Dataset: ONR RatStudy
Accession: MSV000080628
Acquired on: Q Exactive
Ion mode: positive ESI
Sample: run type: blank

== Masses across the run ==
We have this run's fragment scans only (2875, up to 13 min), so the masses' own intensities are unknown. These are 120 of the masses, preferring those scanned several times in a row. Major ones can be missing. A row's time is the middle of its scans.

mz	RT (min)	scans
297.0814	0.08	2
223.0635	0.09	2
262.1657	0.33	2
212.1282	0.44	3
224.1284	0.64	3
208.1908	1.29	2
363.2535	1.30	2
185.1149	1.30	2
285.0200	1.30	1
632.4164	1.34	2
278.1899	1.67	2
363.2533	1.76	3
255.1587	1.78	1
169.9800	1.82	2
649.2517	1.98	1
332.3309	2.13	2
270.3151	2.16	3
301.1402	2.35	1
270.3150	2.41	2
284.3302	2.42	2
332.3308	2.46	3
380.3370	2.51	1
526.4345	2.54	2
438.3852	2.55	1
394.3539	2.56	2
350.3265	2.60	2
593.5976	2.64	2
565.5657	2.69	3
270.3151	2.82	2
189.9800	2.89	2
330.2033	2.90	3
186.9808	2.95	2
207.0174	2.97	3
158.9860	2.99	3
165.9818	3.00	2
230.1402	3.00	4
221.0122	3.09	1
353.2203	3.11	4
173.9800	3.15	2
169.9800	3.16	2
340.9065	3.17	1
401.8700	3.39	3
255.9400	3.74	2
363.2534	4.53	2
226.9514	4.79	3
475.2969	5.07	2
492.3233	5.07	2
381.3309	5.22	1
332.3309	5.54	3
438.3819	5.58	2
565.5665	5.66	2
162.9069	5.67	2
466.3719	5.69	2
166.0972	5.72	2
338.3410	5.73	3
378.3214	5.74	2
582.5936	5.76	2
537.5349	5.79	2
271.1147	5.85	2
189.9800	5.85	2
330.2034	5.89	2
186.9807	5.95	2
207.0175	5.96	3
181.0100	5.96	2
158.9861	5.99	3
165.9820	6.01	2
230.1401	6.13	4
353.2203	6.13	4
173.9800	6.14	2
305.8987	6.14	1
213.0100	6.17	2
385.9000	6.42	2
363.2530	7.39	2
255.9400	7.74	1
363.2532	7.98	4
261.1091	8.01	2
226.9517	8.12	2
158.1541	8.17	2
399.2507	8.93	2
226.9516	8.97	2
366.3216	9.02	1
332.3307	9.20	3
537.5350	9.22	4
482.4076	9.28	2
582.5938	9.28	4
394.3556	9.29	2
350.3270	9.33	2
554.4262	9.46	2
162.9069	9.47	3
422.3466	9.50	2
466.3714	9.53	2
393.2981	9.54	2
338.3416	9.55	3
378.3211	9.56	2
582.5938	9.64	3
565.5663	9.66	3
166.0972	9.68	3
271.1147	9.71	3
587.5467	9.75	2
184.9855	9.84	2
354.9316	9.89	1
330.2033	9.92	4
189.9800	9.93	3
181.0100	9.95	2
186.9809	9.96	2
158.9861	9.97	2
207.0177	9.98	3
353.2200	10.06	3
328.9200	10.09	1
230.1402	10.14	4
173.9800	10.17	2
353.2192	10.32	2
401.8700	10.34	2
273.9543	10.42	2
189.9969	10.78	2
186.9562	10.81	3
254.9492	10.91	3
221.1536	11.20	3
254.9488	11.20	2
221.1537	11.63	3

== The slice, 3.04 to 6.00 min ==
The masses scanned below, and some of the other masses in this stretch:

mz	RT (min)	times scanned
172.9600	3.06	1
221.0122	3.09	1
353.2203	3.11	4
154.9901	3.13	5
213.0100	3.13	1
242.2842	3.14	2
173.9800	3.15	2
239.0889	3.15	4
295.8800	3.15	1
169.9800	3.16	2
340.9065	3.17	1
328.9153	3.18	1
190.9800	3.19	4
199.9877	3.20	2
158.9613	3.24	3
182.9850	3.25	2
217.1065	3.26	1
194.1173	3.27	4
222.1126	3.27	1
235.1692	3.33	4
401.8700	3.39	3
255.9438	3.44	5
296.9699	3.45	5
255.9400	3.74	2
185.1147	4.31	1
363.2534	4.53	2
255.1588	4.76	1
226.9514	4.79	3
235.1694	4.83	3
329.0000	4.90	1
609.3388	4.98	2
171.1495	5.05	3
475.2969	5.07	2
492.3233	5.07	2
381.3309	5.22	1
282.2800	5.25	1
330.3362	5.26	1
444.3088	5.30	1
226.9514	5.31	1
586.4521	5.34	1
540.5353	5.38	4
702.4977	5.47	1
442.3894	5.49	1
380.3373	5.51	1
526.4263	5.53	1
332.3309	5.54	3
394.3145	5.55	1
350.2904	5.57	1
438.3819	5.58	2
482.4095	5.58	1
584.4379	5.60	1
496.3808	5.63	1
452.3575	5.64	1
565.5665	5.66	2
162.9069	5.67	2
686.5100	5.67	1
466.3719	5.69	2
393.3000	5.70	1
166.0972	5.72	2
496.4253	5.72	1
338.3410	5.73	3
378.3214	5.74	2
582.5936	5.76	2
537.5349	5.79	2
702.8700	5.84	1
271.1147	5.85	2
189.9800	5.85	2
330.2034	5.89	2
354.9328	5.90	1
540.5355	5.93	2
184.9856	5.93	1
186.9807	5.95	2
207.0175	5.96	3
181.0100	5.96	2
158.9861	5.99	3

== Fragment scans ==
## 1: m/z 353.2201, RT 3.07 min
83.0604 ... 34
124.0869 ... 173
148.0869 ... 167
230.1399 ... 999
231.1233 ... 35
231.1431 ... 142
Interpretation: Reads as magnesium adduct ion (MgC13H35N3O4S+). This scan alone may not settle the call. (p = 0.69)

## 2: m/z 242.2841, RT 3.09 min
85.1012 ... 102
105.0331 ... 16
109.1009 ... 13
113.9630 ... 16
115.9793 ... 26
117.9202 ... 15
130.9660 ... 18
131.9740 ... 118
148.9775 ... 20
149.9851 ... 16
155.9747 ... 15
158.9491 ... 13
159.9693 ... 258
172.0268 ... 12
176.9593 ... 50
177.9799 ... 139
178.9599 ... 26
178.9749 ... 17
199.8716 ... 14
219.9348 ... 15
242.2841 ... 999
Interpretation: Ion formula probably C16H36N+.

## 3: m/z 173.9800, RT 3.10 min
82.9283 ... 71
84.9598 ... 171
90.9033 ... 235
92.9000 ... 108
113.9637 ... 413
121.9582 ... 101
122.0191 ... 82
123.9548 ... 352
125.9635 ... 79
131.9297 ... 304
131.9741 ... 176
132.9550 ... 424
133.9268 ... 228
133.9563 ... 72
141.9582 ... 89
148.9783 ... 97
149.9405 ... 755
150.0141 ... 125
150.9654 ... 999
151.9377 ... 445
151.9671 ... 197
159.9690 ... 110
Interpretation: Reads as inorganic or metal-containing ion. (p = 0.80)

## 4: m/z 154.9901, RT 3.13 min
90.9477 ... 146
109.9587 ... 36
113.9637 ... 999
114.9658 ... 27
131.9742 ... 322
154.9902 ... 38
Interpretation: Reads as inorganic or metal-containing ion. (p = 0.80)

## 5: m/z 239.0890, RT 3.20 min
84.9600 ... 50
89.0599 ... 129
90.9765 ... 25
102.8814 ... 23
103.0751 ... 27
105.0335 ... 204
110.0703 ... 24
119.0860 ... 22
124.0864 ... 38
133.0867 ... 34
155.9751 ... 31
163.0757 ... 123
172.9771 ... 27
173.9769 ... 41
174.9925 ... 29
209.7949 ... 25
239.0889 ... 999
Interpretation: [M+Na]+ of C10H16O5; best candidate, uncertain: Lactone G (AA-DEG), O=C1CCCCC(=O)OCCOCCO1. Another ion of the same compound would help confirm this. (p = 0.58).
Assigned peaks:
89.0599 C4H9O2+ (loss of C6H7NaO3)
103.0751 C5H11O2+ (loss of C5H5NaO3)
105.0335 C7H5O+
119.0860 C9H11+
133.0867 C6H13O3+ (loss of C4H3NaO2)
163.0757 C10H11O2+
239.0889 C10H16NaO5+ (precursor)

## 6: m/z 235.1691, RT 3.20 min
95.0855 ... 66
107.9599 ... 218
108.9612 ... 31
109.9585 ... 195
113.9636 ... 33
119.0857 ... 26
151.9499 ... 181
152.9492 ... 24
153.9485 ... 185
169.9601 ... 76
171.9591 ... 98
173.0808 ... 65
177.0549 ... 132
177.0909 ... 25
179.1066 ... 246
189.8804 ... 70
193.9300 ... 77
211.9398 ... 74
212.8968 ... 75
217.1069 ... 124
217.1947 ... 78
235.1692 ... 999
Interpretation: C15H23O2+; most likely C15H22O2 as [M+H]+. No structure assigned.

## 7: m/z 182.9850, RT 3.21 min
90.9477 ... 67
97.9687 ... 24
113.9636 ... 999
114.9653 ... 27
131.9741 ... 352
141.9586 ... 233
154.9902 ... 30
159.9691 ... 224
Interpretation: Reads as inorganic or metal-containing ion. (p = 0.80)

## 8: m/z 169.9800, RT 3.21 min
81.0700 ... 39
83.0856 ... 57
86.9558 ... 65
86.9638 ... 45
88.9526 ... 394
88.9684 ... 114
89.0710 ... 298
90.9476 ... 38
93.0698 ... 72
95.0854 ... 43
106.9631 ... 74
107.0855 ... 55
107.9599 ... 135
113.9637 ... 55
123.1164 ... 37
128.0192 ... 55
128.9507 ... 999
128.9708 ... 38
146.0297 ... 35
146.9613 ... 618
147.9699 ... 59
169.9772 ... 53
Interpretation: Reads as inorganic or metal-containing ion. This scan alone may not settle the call. (p = 0.78)

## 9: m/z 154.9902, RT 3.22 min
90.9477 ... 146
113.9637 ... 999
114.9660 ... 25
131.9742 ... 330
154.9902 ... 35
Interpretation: Reads as inorganic or metal-containing ion. (p = 0.80)

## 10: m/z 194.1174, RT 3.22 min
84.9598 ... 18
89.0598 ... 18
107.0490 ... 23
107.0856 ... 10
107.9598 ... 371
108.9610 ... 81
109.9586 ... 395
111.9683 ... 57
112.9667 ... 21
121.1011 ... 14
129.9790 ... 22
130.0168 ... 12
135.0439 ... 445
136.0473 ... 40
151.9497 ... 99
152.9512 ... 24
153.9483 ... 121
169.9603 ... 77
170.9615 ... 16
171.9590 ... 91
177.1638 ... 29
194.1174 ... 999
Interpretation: Ion formula C11H16NO2+; adduct and structure open.

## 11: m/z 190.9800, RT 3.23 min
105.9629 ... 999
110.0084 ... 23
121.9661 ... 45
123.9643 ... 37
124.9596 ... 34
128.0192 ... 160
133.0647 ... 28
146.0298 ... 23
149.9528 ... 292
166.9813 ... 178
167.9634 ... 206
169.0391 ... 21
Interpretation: Reads as inorganic or metal-containing ion. (p = 0.80)

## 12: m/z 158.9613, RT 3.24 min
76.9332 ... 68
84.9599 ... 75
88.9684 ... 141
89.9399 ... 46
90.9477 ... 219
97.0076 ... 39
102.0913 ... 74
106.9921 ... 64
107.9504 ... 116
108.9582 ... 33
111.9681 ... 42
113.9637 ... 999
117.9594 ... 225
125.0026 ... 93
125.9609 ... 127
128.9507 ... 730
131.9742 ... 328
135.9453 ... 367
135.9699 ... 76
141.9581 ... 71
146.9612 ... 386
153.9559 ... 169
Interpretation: Reads as inorganic or metal-containing ion. (p = 0.80)

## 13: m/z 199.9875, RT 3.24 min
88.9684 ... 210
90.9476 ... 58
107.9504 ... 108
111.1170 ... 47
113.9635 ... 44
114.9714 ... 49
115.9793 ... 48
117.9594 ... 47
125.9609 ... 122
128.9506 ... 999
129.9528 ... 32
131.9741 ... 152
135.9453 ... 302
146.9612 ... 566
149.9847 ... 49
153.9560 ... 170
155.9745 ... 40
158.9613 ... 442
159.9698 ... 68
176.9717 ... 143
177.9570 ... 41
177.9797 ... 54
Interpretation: Reads as inorganic or metal-containing ion. (p = 0.80)

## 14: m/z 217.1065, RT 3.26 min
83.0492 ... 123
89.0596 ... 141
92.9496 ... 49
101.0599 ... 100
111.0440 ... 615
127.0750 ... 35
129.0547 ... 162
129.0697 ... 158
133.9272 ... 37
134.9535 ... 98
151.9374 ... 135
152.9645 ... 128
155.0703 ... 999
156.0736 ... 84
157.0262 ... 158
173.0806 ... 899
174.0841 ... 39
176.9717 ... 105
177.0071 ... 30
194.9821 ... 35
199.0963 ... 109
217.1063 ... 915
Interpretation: Tentatively Lactone G (AA-DEG), O=C1CCCCC(=O)OCCOCCO1 or a related isomer (C10H16O5, [M+H]+). (p = 0.60).
Assigned peaks:
83.0492 C5H7O+ (loss of C5H10O4)
89.0596 C4H9O2+ (loss of C6H8O3)
101.0599 C5H9O2+ (loss of C5H8O3)
111.0440 C6H7O2+ (loss of C4H10O3)
129.0547 C6H9O3+ (loss of C4H8O2)
155.0703 C8H11O3+ (loss of C2H6O2)
173.0806 C8H13O4+ (loss of C2H4O)
199.0963 C10H15O4+ (loss of H2O)
217.1063 C10H17O5+ (precursor)
Possible structures for C10H16O5 [M+H]+ (probability):
0.30 Lactone G (AA-DEG), O=C1CCCCC(=O)OCCOCCO1
0.70 not listed

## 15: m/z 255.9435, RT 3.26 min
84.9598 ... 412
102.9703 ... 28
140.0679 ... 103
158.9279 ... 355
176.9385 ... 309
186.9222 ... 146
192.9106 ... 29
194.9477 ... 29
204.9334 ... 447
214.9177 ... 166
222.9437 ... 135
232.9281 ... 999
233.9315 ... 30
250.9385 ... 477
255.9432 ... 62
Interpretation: Reads as inorganic or metal-containing ion. (p = 0.80)

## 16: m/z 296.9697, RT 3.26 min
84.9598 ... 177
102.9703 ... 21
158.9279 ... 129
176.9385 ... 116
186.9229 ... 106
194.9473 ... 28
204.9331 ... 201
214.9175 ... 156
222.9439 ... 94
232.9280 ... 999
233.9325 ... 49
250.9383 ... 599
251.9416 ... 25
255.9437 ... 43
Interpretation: Reads as inorganic or metal-containing ion. (p = 0.80)

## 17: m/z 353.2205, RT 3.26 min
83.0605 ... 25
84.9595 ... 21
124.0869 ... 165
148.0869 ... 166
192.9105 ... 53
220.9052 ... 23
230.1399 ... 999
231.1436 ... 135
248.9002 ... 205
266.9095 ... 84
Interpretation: Reads as magnesium adduct ion (MgC13H35N3O4S+). This scan alone may not settle the call. (p = 0.54)

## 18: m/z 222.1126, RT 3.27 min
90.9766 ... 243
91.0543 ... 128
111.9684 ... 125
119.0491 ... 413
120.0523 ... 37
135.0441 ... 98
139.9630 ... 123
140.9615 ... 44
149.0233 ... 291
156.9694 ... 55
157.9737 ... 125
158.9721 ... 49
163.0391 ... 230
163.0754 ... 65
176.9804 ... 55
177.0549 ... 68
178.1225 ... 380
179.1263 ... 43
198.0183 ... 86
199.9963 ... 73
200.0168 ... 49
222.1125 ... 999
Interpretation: Ion formula probably C12H16NO3+. (p = 0.69).
Assigned peaks:
91.0543 C7H7+ (loss of C5H9NO3)
119.0491 C8H7O+ (loss of C4H9NO2)
135.0441 C8H7O2+ (loss of C4H9NO)
149.0233 C8H5O3+ (loss of C4H11N)
163.0391 C9H7O3+ (loss of C3H9N)
163.0754 C10H11O2+ (loss of C2H5NO)
177.0549 C10H9O3+ (loss of C2H7N)
178.1225 C11H16NO+ (loss of CO2)
222.1125 C12H16NO3+ (precursor)

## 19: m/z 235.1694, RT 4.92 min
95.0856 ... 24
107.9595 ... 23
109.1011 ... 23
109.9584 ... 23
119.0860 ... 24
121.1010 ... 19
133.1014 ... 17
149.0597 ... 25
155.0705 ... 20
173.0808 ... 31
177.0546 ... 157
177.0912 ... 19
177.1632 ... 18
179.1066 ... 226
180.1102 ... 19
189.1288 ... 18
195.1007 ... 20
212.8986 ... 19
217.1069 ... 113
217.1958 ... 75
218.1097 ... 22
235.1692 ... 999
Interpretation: C15H23O2+; most likely C15H22O2 as [M+H]+. No structure assigned.

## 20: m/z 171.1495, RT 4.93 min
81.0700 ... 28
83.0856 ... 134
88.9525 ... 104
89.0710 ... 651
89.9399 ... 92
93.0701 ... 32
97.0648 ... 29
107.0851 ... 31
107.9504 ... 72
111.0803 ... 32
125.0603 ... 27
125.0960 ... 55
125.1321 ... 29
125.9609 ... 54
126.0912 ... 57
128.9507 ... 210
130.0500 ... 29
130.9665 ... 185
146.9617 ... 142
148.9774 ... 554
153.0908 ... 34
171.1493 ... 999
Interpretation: C9H19N2O+; most likely C9H18N2O as [M+H]+. No structure assigned.

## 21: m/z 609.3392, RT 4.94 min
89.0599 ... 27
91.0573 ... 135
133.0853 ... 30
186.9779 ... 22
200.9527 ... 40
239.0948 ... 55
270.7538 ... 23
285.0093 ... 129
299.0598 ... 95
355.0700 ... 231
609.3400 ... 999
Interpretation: Reads as siloxane background ion. This scan alone may not settle the call. (p = 0.93)

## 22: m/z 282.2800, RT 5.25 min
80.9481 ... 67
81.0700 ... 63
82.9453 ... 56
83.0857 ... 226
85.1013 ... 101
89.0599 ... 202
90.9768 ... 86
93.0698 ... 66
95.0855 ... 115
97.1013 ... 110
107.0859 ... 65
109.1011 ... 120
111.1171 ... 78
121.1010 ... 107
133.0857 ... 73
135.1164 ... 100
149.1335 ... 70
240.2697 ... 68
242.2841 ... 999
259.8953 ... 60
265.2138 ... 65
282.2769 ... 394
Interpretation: Ion formula C18H36NO+; adduct and structure open. (p = 1.00).
Assigned peaks:
81.0700 C6H9+
83.0857 C6H11+ (loss of C12H25NO)
85.1013 C6H13+ (loss of C12H23NO)
93.0698 C7H9+
95.0855 C7H11+ (loss of C11H25NO)
97.1013 C7H13+ (loss of C11H23NO)
107.0859 C8H11+
109.1011 C8H13+ (loss of C10H23NO)
111.1171 C8H15+ (loss of C10H21NO)
121.1010 C9H13+
135.1164 C10H15+
149.1335 C11H17+
240.2697 C16H34N+ (loss of C2H2O)
282.2769 C18H36NO+ (precursor)

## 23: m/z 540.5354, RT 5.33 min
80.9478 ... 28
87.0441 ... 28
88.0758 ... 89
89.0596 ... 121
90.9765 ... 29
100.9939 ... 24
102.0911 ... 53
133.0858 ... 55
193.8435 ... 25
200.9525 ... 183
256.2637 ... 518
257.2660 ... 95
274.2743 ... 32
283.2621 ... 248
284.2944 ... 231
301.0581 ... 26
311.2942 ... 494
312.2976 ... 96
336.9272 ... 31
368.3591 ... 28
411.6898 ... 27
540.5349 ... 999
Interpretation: Ion formula C34H70NO3+; adduct and structure open. (p = 0.99).
Assigned peaks:
87.0441 C4H7O2+
88.0758 C4H10NO+
102.0911 C5H12NO+
256.2637 C16H34NO+
274.2743 C16H36NO2+
283.2621 C18H35O2+
284.2944 C18H38NO+
311.2942 C20H39O2+
540.5349 C34H70NO3+ (precursor)

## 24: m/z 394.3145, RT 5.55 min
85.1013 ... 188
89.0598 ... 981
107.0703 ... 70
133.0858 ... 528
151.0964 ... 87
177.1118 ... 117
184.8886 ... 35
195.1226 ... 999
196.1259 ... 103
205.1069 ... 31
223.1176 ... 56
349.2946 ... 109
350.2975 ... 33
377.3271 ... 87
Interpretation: Ion formula C20H44NO6+; adduct and structure open. (p = 0.98). Class: Carboxylic acids and derivatives. Possibly formed in the source.
Assigned peaks:
85.1013 C6H13+
89.0598 C4H9O2+
107.0703 C4H11O3+
133.0858 C6H13O3+
151.0964 C6H15O4+
177.1118 C8H17O4+
195.1226 C8H19O5+ (loss of C12H25NO)
223.1176 C9H19O6+ (loss of C11H25N)
349.2946 C19H41O5+ (loss of CH3NO)

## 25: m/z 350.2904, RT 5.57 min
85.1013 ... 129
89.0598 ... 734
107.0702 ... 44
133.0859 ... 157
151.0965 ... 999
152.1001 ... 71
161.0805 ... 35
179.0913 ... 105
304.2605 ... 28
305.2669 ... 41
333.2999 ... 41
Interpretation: C18H40NO5+; most likely C18H36O5 as [M+NH4]+. No structure assigned. (p = 0.98).
Assigned peaks:
85.1013 C6H13+
107.0702 C4H11O3+
151.0965 C6H15O4+ (loss of C12H25NO)
179.0913 C7H15O5+ (loss of C11H25N)
305.2669 C17H37O4+ (loss of CH3NO)
Possible structures for C18H36O5 [M+NH4]+ (probability):
0.15 CCCCCCCCCCCOCCOCCOCCOC=O (in silico)
0.85 not listed

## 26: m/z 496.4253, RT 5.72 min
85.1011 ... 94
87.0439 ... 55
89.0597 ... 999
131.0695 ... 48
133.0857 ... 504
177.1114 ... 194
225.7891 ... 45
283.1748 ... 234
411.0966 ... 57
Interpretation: C26H58NO7+; most likely C26H54O7 as [M+NH4]+. No structure assigned. (p = 0.90). Class: Organooxygen compounds.
Assigned peaks:
85.1011 C6H13+
87.0439 C4H7O2+
131.0695 C6H11O3+
283.1748 C12H27O7+

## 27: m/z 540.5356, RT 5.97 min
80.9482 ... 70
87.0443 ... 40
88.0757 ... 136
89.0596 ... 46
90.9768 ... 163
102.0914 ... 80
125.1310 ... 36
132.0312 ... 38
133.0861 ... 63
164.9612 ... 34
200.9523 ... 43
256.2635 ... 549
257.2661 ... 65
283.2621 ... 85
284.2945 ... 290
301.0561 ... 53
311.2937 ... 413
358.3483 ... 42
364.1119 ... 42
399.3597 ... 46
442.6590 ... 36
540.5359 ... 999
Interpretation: Ion formula C34H70NO3+; adduct and structure open. (p = 0.99).
Assigned peaks:
87.0443 C4H7O2+
88.0757 C4H10NO+
102.0914 C5H12NO+
256.2635 C16H34NO+
283.2621 C18H35O2+
284.2945 C18H38NO+
311.2937 C20H39O2+
540.5359 C34H70NO3+ (precursor)

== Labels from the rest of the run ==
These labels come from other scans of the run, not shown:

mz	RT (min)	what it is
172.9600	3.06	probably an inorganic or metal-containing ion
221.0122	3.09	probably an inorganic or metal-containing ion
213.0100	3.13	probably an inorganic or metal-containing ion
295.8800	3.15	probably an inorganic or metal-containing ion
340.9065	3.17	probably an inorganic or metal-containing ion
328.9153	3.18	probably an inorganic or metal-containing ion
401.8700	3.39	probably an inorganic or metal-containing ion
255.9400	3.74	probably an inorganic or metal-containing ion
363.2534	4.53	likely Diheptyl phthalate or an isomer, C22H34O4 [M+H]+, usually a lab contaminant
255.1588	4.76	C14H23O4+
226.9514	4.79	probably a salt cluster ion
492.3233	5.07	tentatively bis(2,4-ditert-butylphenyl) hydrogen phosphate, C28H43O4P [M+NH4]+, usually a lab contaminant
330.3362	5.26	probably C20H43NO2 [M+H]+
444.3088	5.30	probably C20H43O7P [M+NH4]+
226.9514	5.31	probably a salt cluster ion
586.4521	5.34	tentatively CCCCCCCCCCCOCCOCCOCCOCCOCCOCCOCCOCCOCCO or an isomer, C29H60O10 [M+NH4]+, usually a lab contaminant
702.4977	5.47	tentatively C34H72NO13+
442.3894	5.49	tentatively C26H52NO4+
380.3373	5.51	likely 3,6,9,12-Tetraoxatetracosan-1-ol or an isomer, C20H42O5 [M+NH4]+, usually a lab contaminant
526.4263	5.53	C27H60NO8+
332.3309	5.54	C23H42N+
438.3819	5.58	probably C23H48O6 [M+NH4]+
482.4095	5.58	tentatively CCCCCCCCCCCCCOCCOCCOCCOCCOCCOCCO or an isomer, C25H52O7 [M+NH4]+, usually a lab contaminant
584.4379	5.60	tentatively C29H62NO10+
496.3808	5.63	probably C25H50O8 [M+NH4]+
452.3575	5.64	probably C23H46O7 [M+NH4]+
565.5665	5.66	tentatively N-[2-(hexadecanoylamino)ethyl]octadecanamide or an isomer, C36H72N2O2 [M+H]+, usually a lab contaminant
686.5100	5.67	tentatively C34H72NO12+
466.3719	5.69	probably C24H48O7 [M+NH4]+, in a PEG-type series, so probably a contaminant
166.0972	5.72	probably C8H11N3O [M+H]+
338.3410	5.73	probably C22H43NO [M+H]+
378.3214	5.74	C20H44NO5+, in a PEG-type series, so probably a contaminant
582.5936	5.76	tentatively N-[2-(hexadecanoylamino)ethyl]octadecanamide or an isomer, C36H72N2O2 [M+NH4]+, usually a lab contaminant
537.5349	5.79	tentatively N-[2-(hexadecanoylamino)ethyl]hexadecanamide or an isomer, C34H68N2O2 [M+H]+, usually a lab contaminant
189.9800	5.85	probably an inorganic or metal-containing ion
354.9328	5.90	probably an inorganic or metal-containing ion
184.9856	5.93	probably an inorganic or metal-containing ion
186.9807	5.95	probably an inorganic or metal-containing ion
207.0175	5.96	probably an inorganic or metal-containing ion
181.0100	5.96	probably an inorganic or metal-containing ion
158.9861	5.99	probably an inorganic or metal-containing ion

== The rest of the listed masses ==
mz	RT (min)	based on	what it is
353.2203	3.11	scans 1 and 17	probably a magnesium adduct ion
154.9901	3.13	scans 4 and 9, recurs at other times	probably an inorganic or metal-containing ion (perhaps background, or a peak's tail)
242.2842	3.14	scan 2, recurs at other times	tentatively C16H36N+ (perhaps background, or a peak's tail)
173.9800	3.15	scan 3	probably an inorganic or metal-containing ion
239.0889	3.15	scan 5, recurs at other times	tentatively Lactone G (AA-DEG), C10H16O5 [M+Na]+, usually a lab contaminant (perhaps background, or a peak's tail)
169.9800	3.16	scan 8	probably an inorganic or metal-containing ion
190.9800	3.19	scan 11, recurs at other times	probably an inorganic or metal-containing ion (perhaps background, or a peak's tail)
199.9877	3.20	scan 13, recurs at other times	probably an inorganic or metal-containing ion (perhaps background, or a peak's tail)
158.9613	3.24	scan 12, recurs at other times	probably an inorganic or metal-containing ion (perhaps background, or a peak's tail)
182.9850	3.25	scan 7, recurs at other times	probably an inorganic or metal-containing ion (perhaps background, or a peak's tail)
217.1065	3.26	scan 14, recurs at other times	tentatively Lactone G (AA-DEG) or an isomer, C10H16O5 [M+H]+, usually a lab contaminant (perhaps background, or a peak's tail)
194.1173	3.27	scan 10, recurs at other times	probably C11H16NO2+ (perhaps background, or a peak's tail)
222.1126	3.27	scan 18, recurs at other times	tentatively C12H16NO3+ (perhaps background, or a peak's tail)
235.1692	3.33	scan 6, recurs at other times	probably C15H22O2 [M+H]+ (perhaps background, or a peak's tail)
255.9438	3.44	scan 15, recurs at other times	probably an inorganic or metal-containing ion (perhaps background, or a peak's tail)
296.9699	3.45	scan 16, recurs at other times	probably an inorganic or metal-containing ion (perhaps background, or a peak's tail)
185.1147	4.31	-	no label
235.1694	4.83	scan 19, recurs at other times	probably C15H22O2 [M+H]+ (perhaps background, or a peak's tail)
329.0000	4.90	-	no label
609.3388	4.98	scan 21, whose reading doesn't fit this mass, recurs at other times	no label (perhaps background, or a peak's tail)
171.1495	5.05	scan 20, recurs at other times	probably C9H18N2O [M+H]+ (perhaps background, or a peak's tail)
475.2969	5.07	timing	probably [M+H]+ of the molecule that gives 492.3233 (C28H43O4P), usually a lab contaminant
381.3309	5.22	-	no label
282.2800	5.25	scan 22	C18H36NO+
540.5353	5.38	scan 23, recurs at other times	C34H70NO3+ (perhaps background, or a peak's tail)
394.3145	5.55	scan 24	C20H44NO6+
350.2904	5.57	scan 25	probably C18H36O5 [M+NH4]+
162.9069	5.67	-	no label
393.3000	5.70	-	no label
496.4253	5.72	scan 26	probably C26H54O7 [M+NH4]+
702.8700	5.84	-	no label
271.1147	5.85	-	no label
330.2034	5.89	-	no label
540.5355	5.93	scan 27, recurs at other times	C34H70NO3+ (perhaps background, or a peak's tail)

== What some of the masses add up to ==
- At 5.07 min, 2 masses probably come from one molecule, tentatively bis(2,4-ditert-butylphenyl) hydrogen phosphate (C28H43O4P), usually a lab contaminant: 492.3233 [M+NH4]+ and 475.2969 [M+H]+.